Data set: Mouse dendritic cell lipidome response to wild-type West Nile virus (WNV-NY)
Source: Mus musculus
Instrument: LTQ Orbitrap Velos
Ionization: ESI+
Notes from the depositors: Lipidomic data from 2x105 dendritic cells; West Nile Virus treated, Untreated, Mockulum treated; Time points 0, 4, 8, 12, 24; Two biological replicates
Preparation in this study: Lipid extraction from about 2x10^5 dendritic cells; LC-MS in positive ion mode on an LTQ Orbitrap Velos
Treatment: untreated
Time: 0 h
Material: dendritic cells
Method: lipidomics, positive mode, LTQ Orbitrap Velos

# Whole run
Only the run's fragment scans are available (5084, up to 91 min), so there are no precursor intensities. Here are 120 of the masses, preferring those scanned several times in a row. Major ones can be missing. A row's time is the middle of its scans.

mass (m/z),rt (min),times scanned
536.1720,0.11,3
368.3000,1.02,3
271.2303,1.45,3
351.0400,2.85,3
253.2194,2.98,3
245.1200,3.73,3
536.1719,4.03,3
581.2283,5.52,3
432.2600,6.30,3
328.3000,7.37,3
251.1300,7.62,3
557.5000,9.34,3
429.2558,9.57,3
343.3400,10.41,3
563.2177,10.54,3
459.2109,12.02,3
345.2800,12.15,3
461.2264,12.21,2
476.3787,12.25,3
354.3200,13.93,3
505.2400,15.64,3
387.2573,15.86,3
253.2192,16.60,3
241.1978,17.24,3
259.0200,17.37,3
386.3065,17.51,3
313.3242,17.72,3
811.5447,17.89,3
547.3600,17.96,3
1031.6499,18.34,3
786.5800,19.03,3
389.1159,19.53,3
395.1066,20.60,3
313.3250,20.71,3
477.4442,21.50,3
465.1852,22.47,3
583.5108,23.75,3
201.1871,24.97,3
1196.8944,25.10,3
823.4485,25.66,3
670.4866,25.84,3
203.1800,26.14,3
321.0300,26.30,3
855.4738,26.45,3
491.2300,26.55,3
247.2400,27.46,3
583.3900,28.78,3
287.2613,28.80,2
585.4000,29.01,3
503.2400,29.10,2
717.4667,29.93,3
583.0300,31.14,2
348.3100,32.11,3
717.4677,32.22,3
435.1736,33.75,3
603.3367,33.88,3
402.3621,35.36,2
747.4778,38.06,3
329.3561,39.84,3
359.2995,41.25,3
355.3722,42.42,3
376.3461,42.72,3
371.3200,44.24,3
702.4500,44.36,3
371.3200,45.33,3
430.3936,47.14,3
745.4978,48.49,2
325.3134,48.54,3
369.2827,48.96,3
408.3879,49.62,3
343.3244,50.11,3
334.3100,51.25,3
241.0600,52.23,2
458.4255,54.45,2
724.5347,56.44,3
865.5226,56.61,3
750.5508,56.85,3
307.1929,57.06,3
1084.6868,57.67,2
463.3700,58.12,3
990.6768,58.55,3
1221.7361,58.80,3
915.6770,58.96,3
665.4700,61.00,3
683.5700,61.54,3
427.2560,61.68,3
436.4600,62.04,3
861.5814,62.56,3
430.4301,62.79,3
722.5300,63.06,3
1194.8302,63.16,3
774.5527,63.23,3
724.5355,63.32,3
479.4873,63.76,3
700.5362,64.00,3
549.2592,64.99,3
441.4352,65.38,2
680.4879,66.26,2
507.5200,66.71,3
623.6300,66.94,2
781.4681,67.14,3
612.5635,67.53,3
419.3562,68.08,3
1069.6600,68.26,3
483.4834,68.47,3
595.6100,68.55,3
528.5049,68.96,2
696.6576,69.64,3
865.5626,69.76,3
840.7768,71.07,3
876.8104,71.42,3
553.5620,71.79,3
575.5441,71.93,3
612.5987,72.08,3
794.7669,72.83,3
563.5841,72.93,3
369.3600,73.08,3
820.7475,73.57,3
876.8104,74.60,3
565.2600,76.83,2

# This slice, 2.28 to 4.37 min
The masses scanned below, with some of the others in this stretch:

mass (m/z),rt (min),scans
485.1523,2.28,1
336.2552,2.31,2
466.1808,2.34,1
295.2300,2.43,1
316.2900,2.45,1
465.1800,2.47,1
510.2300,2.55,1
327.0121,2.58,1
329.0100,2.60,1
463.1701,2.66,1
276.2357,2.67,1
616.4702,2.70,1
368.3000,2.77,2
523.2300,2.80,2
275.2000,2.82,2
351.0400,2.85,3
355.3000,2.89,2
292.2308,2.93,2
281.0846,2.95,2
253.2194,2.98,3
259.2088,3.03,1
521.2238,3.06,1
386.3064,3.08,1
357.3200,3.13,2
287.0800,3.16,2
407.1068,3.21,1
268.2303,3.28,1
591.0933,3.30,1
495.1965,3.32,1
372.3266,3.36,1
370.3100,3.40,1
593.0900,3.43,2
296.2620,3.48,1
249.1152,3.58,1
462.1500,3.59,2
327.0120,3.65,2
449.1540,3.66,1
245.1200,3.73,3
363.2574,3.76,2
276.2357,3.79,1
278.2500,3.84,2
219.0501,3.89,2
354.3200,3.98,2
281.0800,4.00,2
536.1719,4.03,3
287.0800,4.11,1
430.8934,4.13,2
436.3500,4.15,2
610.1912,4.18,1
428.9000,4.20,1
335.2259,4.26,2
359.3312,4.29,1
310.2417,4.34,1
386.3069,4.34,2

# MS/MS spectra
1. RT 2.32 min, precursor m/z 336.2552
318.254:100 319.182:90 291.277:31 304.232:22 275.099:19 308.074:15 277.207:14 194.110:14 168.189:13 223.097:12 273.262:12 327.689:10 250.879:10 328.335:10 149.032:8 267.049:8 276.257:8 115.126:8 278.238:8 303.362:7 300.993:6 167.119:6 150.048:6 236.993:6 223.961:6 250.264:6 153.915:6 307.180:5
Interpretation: Best ion formula, uncertain: C20H34NO3+. A better scan would help confirm this. Much of the strong signal is not assigned to this ion.

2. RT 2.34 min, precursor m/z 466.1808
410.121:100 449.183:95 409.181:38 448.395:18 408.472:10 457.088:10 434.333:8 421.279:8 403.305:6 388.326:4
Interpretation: Formula candidates: C26H29NO5P+, score 0.08. Precursor loses C4H8 to 410.121.

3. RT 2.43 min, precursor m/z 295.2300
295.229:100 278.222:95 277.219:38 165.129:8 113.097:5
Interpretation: Assigned ions: 277.219 C18H29O2+, 165.129 C11H17O+, 113.097 C7H13O+. C18H31O3+; most likely C18H30O3 as [M+H]+. No structure assigned.

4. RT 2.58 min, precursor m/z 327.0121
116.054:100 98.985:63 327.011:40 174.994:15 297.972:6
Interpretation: C9H19Cl3O4P+; most likely C9H18Cl3O4P as [M+H]+. No structure assigned.

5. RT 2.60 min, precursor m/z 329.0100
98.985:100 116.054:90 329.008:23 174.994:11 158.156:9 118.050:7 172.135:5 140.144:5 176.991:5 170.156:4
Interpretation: Low-mass fragments fit 118.050 C4H8NO3+.

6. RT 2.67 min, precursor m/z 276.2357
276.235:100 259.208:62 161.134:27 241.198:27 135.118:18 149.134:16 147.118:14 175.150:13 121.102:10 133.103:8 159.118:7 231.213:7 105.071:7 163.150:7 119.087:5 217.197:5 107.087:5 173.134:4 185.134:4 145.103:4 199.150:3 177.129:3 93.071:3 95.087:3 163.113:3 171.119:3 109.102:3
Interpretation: The ion is C18H30NO+.

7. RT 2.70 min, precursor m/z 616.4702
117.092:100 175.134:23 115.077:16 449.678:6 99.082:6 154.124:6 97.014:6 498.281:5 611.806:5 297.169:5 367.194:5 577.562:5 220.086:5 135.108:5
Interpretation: [M+NH4]+ of C30H62O11; probably PPG (10), CC(O)COC(C)COC(C)COC(C)COC(C)COC(C)COC(C)COC(C)COC(C)COC(C)CO or a near isomer. Class: Organooxygen compounds.
Candidates for C30H62O11 [M+NH4]+, with the chance of each:
  0.34 PPG (10), CC(O)COC(C)COC(C)COC(C)COC(C)COC(C)COC(C)COC(C)COC(C)COC(C)CO
  0.10 CC(O)COC(C)COC(C)COC(C)COC(C)COCC(C)OCC(C)OCC(C)OCC(C)OCC(C)O
  0.56 none of these

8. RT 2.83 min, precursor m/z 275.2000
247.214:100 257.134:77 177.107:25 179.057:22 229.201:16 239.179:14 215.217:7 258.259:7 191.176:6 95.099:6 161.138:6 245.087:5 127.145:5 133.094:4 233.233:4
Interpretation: Best ion formula, uncertain: C18H27O2+. A better scan would help confirm this. Much of the strong signal is not assigned to this ion.

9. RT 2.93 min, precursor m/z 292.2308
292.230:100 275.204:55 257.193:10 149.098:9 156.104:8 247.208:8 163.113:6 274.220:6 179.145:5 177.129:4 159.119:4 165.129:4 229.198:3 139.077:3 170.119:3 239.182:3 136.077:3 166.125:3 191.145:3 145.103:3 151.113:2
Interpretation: The ion is C18H30NO2+.

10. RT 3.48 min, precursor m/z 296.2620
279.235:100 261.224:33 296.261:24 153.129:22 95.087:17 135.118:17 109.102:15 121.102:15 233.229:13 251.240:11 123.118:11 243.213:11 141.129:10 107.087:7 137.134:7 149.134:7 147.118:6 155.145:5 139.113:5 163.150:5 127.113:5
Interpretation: Fragments: 279.235 C18H31O2+, 261.224 C18H29O+. The ion is C18H34NO2+.

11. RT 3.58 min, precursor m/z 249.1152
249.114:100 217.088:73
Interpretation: Best ion formula, uncertain: C14H17O4+.

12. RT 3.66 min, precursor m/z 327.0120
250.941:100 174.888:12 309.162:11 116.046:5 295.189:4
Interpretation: Best ion formula, uncertain: C9H19Cl3O4P+. A better scan would help confirm this. Much of the strong signal is not assigned to this ion.

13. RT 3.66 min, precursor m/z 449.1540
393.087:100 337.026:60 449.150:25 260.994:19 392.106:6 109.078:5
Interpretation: Best ion formula, uncertain: C19H31O8P2+. A better scan would help confirm this.
Candidates for C19H30O8P2 [M+H]+, with the chance of each:
  0.32 CC(C)(C)c1ccc(OP2(=O)OCC3(COP(=O)(O)OC3)CO2)c(C(C)(C)C)c1
  0.68 none of these

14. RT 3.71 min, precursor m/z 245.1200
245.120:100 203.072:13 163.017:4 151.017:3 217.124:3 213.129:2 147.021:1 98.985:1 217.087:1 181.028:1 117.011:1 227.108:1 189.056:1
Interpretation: Best ion formula, uncertain: C15H17O3+.

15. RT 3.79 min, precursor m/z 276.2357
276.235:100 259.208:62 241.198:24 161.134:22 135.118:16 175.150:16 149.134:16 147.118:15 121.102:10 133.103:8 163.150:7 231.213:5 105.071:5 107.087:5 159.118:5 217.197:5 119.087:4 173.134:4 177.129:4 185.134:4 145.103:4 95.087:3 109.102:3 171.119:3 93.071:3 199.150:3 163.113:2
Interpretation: The ion is C18H30NO+.

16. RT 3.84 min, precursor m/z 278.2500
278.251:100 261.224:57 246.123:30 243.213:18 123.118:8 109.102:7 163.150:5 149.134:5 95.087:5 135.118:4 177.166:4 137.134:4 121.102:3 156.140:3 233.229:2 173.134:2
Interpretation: The ion is C18H32NO+.

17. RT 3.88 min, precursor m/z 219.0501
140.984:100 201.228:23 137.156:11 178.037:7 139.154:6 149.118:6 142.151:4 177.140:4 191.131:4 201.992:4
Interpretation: Best ion formula, uncertain: C12H11O2S+. A better scan would help confirm this. Much of the strong signal is not assigned to this ion.

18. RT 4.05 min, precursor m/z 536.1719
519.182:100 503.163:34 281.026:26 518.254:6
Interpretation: Reads as siloxane background ion. A better scan would help confirm this.

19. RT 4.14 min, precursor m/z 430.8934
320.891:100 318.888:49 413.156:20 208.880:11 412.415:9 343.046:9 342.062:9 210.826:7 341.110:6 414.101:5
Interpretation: Reads as inorganic or metal-containing ion. A better scan would help confirm this.

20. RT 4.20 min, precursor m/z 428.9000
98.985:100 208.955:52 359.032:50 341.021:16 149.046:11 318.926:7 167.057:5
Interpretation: Reads as siloxane background ion.

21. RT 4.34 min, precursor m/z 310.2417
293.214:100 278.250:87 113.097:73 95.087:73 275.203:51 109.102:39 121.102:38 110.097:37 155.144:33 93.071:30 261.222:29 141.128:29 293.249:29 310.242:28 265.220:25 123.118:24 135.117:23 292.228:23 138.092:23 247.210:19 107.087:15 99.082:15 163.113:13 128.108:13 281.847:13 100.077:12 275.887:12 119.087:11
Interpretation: The ion is C18H32NO3+.

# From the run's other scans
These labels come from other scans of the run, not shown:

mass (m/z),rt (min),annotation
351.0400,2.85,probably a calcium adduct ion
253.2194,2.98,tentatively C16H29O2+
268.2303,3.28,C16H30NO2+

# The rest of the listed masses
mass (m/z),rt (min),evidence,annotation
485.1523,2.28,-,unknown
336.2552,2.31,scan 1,tentatively C20H34NO3+ (the spectrum may be mixed)
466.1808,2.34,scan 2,unknown
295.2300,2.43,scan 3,probably C18H30O3 [M+H]+
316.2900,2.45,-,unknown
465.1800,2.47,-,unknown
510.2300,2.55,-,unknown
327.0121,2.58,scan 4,probably C9H18Cl3O4P [M+H]+
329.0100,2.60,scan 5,unknown
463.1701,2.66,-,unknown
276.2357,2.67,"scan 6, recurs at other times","C18H30NO+ (perhaps background, or a peak's tail)"
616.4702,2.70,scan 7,"likely PPG (10) or an isomer, C30H62O11 [M+NH4]+, usually a lab contaminant"
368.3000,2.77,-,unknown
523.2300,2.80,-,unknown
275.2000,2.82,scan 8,tentatively C18H27O2+ (the spectrum may be mixed)
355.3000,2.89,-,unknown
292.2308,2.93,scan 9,C18H30NO2+
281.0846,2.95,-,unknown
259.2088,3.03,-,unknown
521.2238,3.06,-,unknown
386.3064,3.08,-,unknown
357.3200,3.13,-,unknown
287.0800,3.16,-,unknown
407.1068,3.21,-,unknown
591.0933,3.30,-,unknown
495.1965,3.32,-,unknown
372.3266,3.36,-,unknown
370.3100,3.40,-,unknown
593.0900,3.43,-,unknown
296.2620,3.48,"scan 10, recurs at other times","C18H34NO2+ (perhaps background, or a peak's tail)"
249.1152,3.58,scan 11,tentatively C14H17O4+
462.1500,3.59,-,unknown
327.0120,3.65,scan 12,tentatively C9H19Cl3O4P+ (the spectrum may be mixed)
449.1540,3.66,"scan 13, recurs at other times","tentatively C19H31O8P2+ (perhaps background, or a peak's tail)"
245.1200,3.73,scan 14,tentatively C15H17O3+
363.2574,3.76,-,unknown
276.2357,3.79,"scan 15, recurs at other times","C18H30NO+ (perhaps background, or a peak's tail)"
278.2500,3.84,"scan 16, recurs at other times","C18H32NO+ (perhaps background, or a peak's tail)"
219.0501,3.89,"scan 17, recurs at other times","tentatively C12H11O2S+ (the spectrum may be mixed) (perhaps background, or a peak's tail)"
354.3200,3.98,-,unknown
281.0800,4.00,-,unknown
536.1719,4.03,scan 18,probably a siloxane background ion
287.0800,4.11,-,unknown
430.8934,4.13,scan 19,probably an inorganic or metal-containing ion
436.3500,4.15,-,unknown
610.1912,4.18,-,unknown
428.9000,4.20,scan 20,probably a siloxane background ion
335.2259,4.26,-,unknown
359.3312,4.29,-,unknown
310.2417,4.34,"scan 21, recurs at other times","C18H32NO3+ (perhaps background, or a peak's tail)"
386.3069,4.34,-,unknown